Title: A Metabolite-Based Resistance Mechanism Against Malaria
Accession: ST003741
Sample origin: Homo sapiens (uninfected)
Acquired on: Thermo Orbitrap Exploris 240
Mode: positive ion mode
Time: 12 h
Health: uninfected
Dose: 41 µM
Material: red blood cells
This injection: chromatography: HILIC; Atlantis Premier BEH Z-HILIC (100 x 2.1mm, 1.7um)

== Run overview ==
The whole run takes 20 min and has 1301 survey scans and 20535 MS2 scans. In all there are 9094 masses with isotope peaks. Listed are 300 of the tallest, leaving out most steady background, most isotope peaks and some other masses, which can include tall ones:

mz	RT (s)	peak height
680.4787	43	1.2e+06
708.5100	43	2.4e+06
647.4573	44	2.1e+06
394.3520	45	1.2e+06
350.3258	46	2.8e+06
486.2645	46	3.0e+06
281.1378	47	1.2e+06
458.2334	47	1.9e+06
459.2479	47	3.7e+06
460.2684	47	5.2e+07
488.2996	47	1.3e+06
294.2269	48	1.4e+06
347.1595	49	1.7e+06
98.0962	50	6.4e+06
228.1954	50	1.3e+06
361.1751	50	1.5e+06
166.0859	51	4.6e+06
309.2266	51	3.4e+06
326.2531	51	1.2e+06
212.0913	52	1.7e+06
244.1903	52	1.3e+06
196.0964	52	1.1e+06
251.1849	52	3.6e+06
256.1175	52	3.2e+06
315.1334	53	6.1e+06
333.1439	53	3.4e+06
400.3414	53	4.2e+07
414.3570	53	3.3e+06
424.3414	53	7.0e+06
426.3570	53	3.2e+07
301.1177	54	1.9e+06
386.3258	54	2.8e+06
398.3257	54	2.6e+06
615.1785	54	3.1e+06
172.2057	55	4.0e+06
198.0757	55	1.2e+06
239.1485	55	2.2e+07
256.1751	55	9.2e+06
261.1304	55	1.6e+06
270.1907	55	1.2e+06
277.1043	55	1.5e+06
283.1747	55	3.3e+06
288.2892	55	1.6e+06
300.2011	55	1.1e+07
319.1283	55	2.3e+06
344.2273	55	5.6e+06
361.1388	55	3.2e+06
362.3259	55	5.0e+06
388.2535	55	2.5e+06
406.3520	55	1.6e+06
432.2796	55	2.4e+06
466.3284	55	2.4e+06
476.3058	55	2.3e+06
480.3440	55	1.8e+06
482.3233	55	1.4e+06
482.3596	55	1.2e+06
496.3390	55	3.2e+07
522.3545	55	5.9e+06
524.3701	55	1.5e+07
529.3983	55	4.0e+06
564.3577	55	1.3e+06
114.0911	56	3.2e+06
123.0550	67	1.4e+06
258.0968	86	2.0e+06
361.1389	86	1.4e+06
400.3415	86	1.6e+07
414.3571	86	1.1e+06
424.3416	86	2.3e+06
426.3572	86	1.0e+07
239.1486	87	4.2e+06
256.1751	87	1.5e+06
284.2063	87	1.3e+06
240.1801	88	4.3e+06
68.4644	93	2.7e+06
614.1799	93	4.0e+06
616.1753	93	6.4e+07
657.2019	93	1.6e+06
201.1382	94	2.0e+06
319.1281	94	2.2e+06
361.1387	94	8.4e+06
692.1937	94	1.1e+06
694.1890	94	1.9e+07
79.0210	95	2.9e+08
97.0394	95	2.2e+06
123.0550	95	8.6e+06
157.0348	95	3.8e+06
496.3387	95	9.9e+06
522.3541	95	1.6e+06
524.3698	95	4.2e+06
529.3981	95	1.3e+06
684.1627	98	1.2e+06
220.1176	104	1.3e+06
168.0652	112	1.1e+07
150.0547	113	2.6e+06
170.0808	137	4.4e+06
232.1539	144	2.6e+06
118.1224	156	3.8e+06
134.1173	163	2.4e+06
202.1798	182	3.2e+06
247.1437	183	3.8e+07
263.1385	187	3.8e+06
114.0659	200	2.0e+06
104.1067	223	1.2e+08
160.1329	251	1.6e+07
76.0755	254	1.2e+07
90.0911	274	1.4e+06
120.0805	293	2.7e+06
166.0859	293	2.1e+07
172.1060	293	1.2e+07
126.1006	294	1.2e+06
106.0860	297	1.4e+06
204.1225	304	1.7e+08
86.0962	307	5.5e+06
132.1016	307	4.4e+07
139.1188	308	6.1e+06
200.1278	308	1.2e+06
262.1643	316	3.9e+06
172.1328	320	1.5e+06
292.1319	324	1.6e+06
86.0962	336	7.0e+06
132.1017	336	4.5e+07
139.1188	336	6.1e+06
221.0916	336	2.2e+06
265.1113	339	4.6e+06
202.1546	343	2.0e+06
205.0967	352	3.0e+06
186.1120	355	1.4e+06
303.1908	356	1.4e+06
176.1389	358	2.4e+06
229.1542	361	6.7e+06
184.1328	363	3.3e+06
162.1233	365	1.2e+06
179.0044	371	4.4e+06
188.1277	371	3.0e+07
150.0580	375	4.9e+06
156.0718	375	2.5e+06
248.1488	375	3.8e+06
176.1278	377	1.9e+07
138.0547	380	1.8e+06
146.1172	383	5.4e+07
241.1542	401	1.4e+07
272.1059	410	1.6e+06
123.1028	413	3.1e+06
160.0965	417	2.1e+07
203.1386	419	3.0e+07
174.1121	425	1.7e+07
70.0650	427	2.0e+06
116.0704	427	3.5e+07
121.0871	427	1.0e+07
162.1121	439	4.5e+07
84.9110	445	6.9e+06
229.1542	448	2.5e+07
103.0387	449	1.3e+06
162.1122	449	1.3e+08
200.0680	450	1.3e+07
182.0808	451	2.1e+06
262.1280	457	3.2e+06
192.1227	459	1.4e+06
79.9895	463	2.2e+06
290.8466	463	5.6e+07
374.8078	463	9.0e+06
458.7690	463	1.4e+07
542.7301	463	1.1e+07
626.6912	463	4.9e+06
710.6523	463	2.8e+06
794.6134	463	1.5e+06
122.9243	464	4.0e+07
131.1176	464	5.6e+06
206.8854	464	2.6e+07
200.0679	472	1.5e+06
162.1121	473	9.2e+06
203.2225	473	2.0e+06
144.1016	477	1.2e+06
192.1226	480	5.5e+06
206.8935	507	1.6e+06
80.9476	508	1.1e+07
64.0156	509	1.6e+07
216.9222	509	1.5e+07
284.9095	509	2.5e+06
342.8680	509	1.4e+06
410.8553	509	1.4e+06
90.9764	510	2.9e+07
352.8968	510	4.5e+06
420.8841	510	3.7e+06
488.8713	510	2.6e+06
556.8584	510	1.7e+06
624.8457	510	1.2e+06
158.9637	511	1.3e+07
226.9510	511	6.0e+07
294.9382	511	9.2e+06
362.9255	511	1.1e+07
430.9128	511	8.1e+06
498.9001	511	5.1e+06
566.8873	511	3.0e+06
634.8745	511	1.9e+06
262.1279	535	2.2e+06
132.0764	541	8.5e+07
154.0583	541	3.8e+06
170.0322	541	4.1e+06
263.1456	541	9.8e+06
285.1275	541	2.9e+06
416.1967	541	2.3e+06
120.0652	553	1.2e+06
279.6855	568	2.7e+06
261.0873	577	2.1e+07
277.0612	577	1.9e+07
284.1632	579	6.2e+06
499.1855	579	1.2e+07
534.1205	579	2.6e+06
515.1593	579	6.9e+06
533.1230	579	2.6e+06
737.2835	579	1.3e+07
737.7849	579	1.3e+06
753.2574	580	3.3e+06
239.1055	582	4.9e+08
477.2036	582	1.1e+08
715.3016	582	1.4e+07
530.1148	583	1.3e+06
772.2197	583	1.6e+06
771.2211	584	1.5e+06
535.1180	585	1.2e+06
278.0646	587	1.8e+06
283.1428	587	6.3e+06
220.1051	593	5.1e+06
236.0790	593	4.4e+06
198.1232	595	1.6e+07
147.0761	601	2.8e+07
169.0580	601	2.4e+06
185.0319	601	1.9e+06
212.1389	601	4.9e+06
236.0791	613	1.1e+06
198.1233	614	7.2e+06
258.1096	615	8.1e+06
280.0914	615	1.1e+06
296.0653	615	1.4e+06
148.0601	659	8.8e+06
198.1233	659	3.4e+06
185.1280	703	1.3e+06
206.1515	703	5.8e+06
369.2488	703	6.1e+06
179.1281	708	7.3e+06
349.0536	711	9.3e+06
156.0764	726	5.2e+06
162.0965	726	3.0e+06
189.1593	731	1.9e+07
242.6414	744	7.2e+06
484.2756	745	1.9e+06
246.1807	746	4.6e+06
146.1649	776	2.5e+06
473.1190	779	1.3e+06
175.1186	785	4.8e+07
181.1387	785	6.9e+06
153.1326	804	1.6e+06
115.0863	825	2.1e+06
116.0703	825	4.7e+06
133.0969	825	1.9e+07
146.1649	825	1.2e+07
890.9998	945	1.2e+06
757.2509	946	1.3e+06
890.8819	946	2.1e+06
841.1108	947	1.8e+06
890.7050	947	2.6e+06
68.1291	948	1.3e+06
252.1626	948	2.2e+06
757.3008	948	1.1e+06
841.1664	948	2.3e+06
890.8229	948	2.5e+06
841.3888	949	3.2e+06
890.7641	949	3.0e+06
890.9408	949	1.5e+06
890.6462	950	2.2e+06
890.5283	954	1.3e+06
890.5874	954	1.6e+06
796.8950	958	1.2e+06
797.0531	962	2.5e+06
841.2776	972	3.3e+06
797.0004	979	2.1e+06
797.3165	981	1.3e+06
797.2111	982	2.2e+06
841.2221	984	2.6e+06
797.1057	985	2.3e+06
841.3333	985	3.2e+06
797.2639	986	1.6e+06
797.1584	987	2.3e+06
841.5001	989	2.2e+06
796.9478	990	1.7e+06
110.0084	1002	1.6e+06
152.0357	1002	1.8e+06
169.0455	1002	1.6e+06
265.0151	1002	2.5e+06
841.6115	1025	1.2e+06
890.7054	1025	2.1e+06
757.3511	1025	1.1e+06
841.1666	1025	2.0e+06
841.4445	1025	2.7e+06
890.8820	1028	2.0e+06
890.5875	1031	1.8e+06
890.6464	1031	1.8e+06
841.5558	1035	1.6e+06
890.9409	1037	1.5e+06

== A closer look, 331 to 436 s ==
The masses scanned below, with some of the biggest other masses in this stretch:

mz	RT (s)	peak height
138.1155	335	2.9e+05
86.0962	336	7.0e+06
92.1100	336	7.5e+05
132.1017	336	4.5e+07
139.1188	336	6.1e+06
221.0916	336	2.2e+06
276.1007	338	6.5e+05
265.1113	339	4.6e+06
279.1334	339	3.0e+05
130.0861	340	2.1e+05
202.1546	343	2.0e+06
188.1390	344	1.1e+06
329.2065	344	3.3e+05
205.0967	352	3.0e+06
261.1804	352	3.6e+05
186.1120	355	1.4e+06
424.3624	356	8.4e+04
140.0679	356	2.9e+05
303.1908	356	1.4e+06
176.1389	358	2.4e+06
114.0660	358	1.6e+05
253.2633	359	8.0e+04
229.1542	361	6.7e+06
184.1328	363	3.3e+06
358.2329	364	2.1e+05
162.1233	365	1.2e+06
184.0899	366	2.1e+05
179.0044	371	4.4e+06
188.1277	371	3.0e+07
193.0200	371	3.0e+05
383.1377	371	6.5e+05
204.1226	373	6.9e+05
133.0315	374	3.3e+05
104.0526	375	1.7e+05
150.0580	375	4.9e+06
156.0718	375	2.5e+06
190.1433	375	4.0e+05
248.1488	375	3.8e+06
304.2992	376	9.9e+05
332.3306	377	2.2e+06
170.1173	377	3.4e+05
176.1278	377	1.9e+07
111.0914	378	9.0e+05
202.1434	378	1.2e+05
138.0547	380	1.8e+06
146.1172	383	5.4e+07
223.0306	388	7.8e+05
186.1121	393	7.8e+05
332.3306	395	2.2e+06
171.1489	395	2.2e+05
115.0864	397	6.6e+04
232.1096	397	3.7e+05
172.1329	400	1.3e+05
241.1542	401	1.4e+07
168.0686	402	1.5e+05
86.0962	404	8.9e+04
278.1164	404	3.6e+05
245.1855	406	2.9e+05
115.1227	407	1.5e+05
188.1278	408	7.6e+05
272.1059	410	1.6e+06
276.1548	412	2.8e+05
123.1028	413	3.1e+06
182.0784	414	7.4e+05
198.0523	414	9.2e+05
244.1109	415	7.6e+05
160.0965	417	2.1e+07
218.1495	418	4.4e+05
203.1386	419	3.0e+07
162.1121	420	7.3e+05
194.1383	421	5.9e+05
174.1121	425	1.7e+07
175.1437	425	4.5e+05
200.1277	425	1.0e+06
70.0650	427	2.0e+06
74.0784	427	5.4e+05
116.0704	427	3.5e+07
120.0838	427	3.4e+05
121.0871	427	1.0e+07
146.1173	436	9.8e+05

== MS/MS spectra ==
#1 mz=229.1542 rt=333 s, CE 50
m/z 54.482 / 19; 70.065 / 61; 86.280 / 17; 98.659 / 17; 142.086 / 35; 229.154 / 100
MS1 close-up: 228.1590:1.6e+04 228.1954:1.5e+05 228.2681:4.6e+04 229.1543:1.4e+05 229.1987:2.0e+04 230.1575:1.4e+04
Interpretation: Best ion formula, uncertain: C11H21N2O3+. Likely class: Carboxylic acids and derivatives.
Peak formulas, by exact mass: 70.065 C4H8N+ loss of C7H13NO3 | 142.086 C7H12NO2+ loss of C4H9NO | 229.154 C11H21N2O3+ precursor

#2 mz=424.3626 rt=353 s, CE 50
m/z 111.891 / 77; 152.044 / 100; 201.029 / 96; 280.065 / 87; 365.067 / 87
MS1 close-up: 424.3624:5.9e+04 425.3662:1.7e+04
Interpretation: Best ion formula, uncertain: C22H50NO6+. A better scan would help confirm this. Much of the strong signal is not assigned to this ion.

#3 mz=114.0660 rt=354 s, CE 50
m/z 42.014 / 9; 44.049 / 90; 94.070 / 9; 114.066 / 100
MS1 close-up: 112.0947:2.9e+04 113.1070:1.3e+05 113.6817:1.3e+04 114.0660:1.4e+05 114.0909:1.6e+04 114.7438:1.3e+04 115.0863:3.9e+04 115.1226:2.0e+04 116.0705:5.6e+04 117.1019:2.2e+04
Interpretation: C4H8N3O+; most likely C4H7N3O as [M+H]+. No structure assigned.
Peak formulas, by exact mass: 44.049 C2H6N+ loss of C2H2N2O | 114.066 C4H8N3O+ precursor
Candidates for C4H7N3O [M+H]+, with the chance of each: Creatinine, CN1CC(=O)NC1=N 0.37 | other 0.63

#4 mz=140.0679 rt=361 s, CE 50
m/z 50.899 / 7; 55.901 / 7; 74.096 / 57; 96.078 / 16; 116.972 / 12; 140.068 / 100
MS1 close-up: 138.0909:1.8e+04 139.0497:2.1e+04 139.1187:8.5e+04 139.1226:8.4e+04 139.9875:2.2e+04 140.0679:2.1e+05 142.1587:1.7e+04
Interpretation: Best ion formula, uncertain: C5H11NNaO2+.

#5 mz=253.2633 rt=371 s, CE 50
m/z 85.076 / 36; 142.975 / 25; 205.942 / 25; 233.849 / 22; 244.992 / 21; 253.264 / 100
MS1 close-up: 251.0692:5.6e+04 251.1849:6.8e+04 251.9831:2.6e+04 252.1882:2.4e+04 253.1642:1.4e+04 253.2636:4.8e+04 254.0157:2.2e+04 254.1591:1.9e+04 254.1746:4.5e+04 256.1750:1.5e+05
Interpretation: Best ion formula, uncertain: C16H33N2+.

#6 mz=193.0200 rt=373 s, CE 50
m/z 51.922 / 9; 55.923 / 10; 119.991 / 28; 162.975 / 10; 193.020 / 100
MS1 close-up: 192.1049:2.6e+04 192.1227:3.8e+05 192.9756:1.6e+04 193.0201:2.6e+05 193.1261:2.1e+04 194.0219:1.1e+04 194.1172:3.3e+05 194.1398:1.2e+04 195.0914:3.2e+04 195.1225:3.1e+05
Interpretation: Likely inorganic or metal-containing ion.

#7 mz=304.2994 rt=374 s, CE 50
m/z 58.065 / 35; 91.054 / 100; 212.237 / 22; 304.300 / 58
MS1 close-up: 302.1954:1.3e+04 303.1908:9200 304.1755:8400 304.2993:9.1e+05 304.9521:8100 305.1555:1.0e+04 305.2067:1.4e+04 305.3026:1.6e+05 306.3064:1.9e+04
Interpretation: Benzododecinium, CCCCCCCCCCCC[N+](C)(C)Cc1ccccc1 or a close isomer (C21H38N, [M]+). Likely class: Benzene and substituted derivatives.
Peak formulas, by exact mass: 58.065 C3H8N+ | 91.054 C7H7+ | 212.237 C14H30N+ loss of C7H8 | 304.300 C21H38N+ precursor

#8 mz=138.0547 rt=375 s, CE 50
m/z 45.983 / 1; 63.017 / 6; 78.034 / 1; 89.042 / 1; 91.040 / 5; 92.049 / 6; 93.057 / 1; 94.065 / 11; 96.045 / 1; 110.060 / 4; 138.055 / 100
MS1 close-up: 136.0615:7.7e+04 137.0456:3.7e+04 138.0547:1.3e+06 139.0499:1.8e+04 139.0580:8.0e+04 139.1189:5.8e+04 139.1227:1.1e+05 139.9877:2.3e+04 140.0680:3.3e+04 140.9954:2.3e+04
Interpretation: The ion is C7H8NO2+. Likely class: Pyridines and derivatives.
Peak formulas, by exact mass: 78.034 C5H4N+ loss of C2H4O2 | 92.049 C6H6N+ loss of CH2O2 | 94.065 C6H8N+ loss of CO2 | 96.045 C5H6NO+ loss of C2H2O | 110.060 C6H8NO+ loss of CO | 138.055 C7H8NO2+ precursor

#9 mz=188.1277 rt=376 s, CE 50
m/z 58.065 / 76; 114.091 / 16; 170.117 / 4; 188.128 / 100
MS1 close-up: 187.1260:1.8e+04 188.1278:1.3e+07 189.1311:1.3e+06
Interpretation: The ion is C9H18NO3+.
Peak formulas, by exact mass: 58.065 C3H8N+ loss of C6H10O3 | 114.091 C6H12NO+ loss of C3H6O2 | 170.117 C9H16NO2+ loss of H2O | 188.128 C9H18NO3+ precursor

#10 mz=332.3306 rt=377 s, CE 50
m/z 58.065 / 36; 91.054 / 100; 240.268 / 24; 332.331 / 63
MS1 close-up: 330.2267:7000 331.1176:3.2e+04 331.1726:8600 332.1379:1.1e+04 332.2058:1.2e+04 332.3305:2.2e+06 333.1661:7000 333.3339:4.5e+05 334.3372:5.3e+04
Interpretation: Benzyl-dimethyl-tetradecylammonium, CCCCCCCCCCCCCC[N+](C)(C)Cc1ccccc1 or a close isomer (C23H42N, [M]+). Likely class: Benzene and substituted derivatives.
Peak formulas, by exact mass: 58.065 C3H8N+ | 91.054 C7H7+ | 240.268 C16H34N+ loss of C7H8 | 332.331 C23H42N+ precursor

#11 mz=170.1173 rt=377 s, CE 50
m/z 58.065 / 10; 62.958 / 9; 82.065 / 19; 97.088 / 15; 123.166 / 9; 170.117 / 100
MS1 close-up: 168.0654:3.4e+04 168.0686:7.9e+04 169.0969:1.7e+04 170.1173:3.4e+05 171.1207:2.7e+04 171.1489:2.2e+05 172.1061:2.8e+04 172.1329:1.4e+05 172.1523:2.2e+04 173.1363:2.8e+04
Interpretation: The ion is C9H16NO2+.
Peak formulas, by exact mass: 58.065 C3H8N+ loss of C6H8O2 | 82.065 C5H8N+ loss of C4H8O2 | 170.117 C9H16NO2+ precursor
Candidates for C9H15NO2 [M+H]+, with the chance of each: 2-(hydroxymethyl)-8-methyl-8-azabicyclo[3.2.1]octan-3-one, CN1C2CCC1C(CO)C(=O)C2 0.09 | CCOC1C(=C=O)C1(C)N(C)C 0.04 | other 0.87

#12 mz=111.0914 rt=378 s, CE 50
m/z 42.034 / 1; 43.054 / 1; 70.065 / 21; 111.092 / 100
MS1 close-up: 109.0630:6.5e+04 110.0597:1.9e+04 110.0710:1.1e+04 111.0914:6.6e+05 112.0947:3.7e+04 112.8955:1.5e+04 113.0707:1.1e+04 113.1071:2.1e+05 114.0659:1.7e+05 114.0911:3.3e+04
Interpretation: The ion is C6H11N2+.
Peak formulas, by exact mass: 42.034 C2H4N+ loss of C4H7N | 43.054 C3H7+ loss of C3H4N2 | 70.065 C4H8N+ loss of C2H3N | 111.092 C6H11N2+ precursor

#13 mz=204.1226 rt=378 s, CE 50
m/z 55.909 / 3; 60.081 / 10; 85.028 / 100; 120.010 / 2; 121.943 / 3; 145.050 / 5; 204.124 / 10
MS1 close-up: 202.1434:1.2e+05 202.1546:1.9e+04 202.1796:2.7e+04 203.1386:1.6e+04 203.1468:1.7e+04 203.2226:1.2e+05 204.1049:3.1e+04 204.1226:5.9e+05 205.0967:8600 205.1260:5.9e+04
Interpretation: The ion is C9H18NO4+. Likely class: Carboxylic acids and derivatives.
Peak formulas, by exact mass: 60.081 C3H10N+ loss of C6H8O4 | 85.028 C4H5O2+ loss of C5H13NO2 | 145.050 C6H9O4+ loss of C3H9N | 204.124 C9H18NO4+ precursor

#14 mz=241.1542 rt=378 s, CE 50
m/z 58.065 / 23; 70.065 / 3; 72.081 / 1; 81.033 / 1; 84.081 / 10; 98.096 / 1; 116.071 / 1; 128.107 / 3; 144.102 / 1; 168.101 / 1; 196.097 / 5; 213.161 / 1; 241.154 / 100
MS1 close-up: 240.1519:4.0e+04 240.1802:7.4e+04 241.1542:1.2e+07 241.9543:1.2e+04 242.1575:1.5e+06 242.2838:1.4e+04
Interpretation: The ion is C12H21N2O3+. Likely class: Carboxylic acids and derivatives.
Peak formulas, by exact mass: 58.065 C3H8N+ loss of C9H13NO3 | 70.065 C4H8N+ loss of C8H13NO3 | 84.081 C5H10N+ loss of C7H11NO3 | 98.096 C6H12N+ loss of C6H9NO3 | 128.107 C7H14NO+ loss of C5H7NO2 | 144.102 C7H14NO2+ loss of C5H7NO | 196.097 C10H14NO3+ loss of C2H7N | 241.154 C12H21N2O3+ precursor

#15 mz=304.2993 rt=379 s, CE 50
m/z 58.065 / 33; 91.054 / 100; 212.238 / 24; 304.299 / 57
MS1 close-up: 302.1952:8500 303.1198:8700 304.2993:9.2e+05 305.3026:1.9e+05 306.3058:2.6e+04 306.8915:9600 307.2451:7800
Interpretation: The ion is C21H38N+. Likely class: Benzene and substituted derivatives.
Peak formulas, by exact mass: 58.065 C3H8N+ | 91.054 C7H7+ | 212.238 C14H30N+ loss of C7H8 | 304.299 C21H38N+ precursor

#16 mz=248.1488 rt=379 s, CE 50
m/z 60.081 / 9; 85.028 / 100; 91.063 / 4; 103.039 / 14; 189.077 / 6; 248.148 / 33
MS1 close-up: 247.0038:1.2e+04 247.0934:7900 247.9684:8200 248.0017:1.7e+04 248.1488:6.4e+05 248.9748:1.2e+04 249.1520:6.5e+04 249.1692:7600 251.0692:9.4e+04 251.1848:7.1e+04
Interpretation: Lipid: CAR 4:0;O (C11H21NO5, [M+H]+).
Peak formulas, by exact mass: 60.081 C3H10N+ loss of C8H12O5 | 85.028 C4H5O2+ loss of C7H17NO3 | 103.039 C4H7O3+ loss of C7H15NO2 | 248.148 C11H22NO5+ precursor

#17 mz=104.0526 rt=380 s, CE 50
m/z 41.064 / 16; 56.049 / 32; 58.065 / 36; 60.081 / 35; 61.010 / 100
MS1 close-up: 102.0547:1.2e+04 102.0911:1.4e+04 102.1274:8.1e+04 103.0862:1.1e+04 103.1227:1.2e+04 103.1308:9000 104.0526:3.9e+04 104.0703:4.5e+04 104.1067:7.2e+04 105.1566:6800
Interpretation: The ion is C4H10NS+. Possibly formed in the source.
Peak formulas, by exact mass: 56.049 C3H6N+ loss of CH4S | 58.065 C3H8N+ loss of CH2S | 60.081 C3H10N+ loss of CS | 61.010 C2H5S+ loss of C2H5N

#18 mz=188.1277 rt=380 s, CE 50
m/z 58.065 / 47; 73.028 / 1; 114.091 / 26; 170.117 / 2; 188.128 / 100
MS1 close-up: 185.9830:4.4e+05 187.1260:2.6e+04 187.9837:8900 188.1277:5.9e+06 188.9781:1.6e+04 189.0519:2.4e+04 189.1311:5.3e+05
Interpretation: The ion is C9H18NO3+.
Peak formulas, by exact mass: 58.065 C3H8N+ loss of C6H10O3 | 114.091 C6H12NO+ loss of C3H6O2 | 188.128 C9H18NO3+ precursor

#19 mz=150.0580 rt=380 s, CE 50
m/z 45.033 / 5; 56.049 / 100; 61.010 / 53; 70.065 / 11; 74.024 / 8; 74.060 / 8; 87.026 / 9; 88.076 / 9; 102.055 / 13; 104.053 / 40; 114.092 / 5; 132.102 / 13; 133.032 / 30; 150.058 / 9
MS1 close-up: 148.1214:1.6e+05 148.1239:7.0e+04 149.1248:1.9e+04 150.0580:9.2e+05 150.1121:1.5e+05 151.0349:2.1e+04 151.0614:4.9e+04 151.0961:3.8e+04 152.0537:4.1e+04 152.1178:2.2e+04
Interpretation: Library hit: Methionine; C5H11NO2S; [M+H]+; CSCCC(N)C(=O)O. Belongs to Carboxylic acids and derivatives.
Peak formulas, by exact mass: 56.049 C3H6N+ loss of C2H6O2S | 61.010 C2H5S+ loss of C3H7NO2 | 74.024 C2H4NO2+ loss of C3H8S | 74.060 C3H8NO+ loss of C2H4OS | 87.026 C4H7S+ loss of CH5NO2 | 102.055 C4H8NO2+ loss of CH4S | 104.053 C4H10NS+ loss of CH2O2 | 133.032 C5H9O2S+ loss of NH3 | 150.058 C5H12NO2S+ precursor

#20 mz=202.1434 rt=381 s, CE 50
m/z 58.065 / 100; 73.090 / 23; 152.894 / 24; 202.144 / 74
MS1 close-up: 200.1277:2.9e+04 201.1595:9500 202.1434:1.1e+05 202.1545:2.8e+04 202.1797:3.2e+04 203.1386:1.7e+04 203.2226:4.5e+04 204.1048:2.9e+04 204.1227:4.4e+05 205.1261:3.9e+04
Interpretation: The ion is C10H20NO3+.
Peak formulas, by exact mass: 58.065 C3H8N+ loss of C7H12O3 | 202.144 C10H20NO3+ precursor

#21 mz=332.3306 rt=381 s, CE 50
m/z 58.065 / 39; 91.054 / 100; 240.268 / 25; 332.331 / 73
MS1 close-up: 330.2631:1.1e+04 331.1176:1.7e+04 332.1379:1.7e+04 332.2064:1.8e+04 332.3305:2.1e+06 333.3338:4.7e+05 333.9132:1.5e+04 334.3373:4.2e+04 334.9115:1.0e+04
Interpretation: Benzyl-dimethyl-tetradecylammonium, CCCCCCCCCCCCCC[N+](C)(C)Cc1ccccc1 or a close isomer (C23H42N, [M]+). Likely class: Benzene and substituted derivatives.
Peak formulas, by exact mass: 58.065 C3H8N+ | 91.054 C7H7+ | 240.268 C16H34N+ loss of C7H8 | 332.331 C23H42N+ precursor

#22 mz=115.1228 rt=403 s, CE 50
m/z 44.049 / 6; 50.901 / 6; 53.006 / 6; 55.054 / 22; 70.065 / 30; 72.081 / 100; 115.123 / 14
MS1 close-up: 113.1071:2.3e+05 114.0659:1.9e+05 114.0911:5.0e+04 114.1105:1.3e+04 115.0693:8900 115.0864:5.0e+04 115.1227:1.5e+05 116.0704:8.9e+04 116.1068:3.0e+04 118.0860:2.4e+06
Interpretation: C6H15N2+; most likely C6H14N2 as [M+H]+. No structure assigned.
Peak formulas, by exact mass: 44.049 C2H6N+ loss of C4H9N | 55.054 C4H7+ loss of C2H8N2 | 70.065 C4H8N+ loss of C2H7N | 72.081 C4H10N+ loss of C2H5N | 115.123 C6H15N2+ precursor
Candidates for C6H14N2 [M+H]+, with the chance of each: 2,4,5-trimethylimidazolidine, CC1NC(C)C(C)N1 0.05 | 2-methyl-1,3-diazepane, CC1NCCCCN1 0.04 | N'-ethenylbutane-1,4-diamine, C=CNCCCCN 0.04 | 2-(aziridin-1-yl)-2-methylpropan-1-amine, CC(C)(CN)N1CC1 0.03 | other 0.84

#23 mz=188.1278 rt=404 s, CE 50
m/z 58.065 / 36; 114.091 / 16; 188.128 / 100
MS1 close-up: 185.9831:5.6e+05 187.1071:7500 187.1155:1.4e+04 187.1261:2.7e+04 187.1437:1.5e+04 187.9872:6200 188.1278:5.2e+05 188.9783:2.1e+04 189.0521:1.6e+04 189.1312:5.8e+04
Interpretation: The ion is C9H18NO3+.
Peak formulas, by exact mass: 58.065 C3H8N+ loss of C6H10O3 | 114.091 C6H12NO+ loss of C3H6O2 | 188.128 C9H18NO3+ precursor

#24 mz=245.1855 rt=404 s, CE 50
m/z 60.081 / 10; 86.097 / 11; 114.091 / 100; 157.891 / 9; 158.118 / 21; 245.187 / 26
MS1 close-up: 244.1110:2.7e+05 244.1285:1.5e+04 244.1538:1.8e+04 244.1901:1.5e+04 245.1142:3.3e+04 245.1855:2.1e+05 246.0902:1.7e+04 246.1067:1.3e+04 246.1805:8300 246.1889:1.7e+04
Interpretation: C12H25N2O3+; most likely C12H24N2O3 as [M+H]+. No structure assigned.
Peak formulas, by exact mass: 60.081 C3H10N+ loss of C9H15NO3 | 86.097 C5H12N+ loss of C7H13NO3 | 114.091 C6H12NO+ loss of C6H13NO2 | 158.118 C8H16NO2+ loss of C4H9NO | 245.187 C12H25N2O3+ precursor

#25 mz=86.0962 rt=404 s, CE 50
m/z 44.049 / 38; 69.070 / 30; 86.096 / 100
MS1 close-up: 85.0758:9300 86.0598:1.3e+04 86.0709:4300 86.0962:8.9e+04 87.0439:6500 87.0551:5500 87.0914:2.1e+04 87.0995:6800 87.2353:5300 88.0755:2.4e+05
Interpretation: The ion is C5H12N+. Possibly formed in the source.
Peak formulas, by exact mass: 44.049 C2H6N+ loss of C3H6 | 69.070 C5H9+ loss of NH3 | 86.096 C5H12N+ precursor

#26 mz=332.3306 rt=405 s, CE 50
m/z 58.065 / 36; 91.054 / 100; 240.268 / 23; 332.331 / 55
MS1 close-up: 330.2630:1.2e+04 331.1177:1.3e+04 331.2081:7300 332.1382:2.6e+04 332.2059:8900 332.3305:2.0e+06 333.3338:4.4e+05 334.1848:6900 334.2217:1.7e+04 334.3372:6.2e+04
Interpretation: Benzyl-dimethyl-tetradecylammonium, CCCCCCCCCCCCCC[N+](C)(C)Cc1ccccc1 or a close isomer (C23H42N, [M]+). Likely class: Benzene and substituted derivatives.
Peak formulas, by exact mass: 58.065 C3H8N+ | 91.054 C7H7+ | 240.268 C16H34N+ loss of C7H8 | 332.331 C23H42N+ precursor

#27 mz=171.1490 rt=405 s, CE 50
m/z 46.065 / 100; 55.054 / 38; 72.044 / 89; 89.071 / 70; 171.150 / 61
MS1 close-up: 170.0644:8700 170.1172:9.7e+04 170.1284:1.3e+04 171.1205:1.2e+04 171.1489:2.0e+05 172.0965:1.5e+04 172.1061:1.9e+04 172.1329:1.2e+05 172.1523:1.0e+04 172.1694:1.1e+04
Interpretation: 3-Cyclohexyl-1,1-dimethylurea, CN(C)C(=O)NC1CCCCC1; C9H18N2O, [M+H]+. No standard was run. Likely class: Organic carbonic acids and derivatives.
Peak formulas, by exact mass: 46.065 C2H8N+ loss of C7H11NO | 55.054 C4H7+ loss of C5H12N2O | 72.044 C3H6NO+ loss of C6H13N | 89.071 C3H9N2O+ loss of C6H10 | 171.150 C9H19N2O+ precursor
Candidates for C9H18N2O [M+H]+, with the chance of each: 3-Cyclohexyl-1,1-dimethylurea, CN(C)C(=O)NC1CCCCC1 0.92 | other 0.08

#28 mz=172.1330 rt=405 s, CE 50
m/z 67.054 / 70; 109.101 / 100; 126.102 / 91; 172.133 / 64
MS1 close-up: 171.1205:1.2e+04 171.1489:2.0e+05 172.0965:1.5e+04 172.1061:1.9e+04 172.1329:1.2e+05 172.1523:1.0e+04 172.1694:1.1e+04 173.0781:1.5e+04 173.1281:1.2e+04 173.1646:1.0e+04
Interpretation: The ion is C9H18NO2+. Likely class: Carboxylic acids and derivatives.
Peak formulas, by exact mass: 67.054 C5H7+ loss of C4H11NO2 | 109.101 C8H13+ loss of CH5NO2 | 172.133 C9H18NO2+ precursor

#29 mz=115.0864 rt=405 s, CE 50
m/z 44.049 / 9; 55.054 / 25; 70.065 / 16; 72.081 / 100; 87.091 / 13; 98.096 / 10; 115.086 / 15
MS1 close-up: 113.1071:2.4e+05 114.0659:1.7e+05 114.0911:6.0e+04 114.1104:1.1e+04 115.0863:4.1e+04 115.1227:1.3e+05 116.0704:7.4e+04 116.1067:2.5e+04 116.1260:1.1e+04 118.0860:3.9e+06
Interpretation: C5H11N2O+; most likely C5H10N2O as [M+H]+. No structure assigned. The spectrum may be mixed.
Peak formulas, by exact mass: 44.049 C2H6N+ loss of C3H5NO | 55.054 C4H7+ loss of CH4N2O | 70.065 C4H8N+ loss of CH3NO | 72.081 C4H10N+ loss of HNCO | 87.091 C4H11N2+ loss of CO | 115.086 C5H11N2O+ precursor

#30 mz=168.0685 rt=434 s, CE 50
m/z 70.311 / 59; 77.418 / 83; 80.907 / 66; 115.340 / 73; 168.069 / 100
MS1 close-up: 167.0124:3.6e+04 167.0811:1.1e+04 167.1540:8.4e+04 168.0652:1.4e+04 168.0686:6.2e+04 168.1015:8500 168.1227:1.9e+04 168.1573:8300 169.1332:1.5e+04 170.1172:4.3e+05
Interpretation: The ion is C5H14NO3S+. A better scan would help confirm this. Much of the strong signal is not assigned to this ion. The spectrum may be mixed.

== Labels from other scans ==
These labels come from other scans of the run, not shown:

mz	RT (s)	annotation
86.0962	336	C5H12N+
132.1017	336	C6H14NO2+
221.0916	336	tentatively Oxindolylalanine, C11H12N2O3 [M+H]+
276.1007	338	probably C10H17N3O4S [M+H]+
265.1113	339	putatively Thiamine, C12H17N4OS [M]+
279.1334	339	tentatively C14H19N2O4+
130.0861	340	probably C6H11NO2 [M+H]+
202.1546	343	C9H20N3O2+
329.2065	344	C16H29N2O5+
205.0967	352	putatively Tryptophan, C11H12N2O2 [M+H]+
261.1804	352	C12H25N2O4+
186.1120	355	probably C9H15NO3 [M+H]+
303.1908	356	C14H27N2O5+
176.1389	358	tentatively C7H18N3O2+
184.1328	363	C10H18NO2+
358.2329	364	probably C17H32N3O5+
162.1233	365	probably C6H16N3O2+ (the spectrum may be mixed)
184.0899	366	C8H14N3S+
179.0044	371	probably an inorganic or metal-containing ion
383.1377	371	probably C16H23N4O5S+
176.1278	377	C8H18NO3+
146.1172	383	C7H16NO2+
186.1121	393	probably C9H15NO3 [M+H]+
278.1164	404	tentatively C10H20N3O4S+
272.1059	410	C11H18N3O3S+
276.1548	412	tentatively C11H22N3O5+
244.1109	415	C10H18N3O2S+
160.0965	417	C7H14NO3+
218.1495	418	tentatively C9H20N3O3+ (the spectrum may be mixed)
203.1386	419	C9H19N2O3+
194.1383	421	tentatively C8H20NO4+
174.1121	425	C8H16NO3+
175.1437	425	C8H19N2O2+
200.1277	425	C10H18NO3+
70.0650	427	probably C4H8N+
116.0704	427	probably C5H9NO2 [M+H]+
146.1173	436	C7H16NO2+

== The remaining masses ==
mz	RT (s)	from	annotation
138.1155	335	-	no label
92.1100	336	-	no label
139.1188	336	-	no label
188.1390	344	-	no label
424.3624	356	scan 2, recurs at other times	tentatively C22H50NO6+ (the spectrum may be mixed) (perhaps background, or a peak's tail)
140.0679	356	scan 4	tentatively C5H11NNaO2+
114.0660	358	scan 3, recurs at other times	probably C4H7N3O [M+H]+ (perhaps background, or a peak's tail)
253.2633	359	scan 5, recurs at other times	tentatively C16H33N2+ (perhaps background, or a peak's tail)
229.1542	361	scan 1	tentatively C11H21N2O3+
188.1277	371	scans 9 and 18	C9H18NO3+
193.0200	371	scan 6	probably an inorganic or metal-containing ion
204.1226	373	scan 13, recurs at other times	C9H18NO4+ (perhaps background, or a peak's tail)
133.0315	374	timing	probably [M+H-NH3]+ of the molecule that gives 150.0580 (putatively Methionine)
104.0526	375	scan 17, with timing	C4H10NS+, probably an in-source fragment of the molecule that gives 150.0580 (putatively Methionine)
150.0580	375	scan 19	putatively Methionine, C5H11NO2S [M+H]+
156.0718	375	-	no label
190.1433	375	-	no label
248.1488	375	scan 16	CAR 4:0;O, C11H21NO5 [M+H]+
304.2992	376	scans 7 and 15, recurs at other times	Benzododecinium or an isomer, C21H38N [M]+, usually a lab contaminant (perhaps background, or a peak's tail)
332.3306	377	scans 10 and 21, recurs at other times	Benzyl-dimethyl-tetradecylammonium or an isomer, C23H42N [M]+, usually a lab contaminant (perhaps background, or a peak's tail)
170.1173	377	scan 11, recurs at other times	C9H16NO2+ (perhaps background, or a peak's tail)
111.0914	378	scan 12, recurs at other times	C6H11N2+ (perhaps background, or a peak's tail)
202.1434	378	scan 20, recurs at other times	C10H20NO3+ (perhaps background, or a peak's tail)
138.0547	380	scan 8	C7H8NO2+
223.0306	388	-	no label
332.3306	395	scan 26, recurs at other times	Benzyl-dimethyl-tetradecylammonium or an isomer, C23H42N [M]+, usually a lab contaminant (perhaps background, or a peak's tail)
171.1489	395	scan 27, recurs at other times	3-Cyclohexyl-1,1-dimethylurea, C9H18N2O [M+H]+ (perhaps background, or a peak's tail)
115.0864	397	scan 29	probably C5H10N2O [M+H]+ (the spectrum may be mixed)
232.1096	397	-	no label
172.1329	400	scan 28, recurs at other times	C9H18NO2+ (perhaps background, or a peak's tail)
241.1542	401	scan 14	C12H21N2O3+
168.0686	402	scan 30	probably C5H14NO3S+ (the spectrum may be mixed)
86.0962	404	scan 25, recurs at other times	C5H12N+ (perhaps background, or a peak's tail)
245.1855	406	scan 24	probably C12H24N2O3 [M+H]+
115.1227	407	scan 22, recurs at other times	probably C6H14N2 [M+H]+ (perhaps background, or a peak's tail)
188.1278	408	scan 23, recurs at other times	C9H18NO3+ (perhaps background, or a peak's tail)
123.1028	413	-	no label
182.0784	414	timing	probably [M+Na]+ of the molecule that gives 160.0965 (C7H13NO3)
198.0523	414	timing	probably [M+K]+ of the molecule that gives 160.0965 (C7H13NO3)
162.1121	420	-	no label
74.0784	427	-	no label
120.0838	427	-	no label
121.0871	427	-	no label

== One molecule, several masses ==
- At 375 s, 3 masses probably come from one molecule, putatively Methionine (C5H11NO2S): 150.0580 [M+H]+, 133.0315 [M+H-NH3]+ and 104.0526 fragment.
- At 417 s, 3 masses probably come from one molecule, C7H13NO3: 160.0965 [M+H]+, 182.0784 [M+Na]+ and 198.0523 [M+K]+.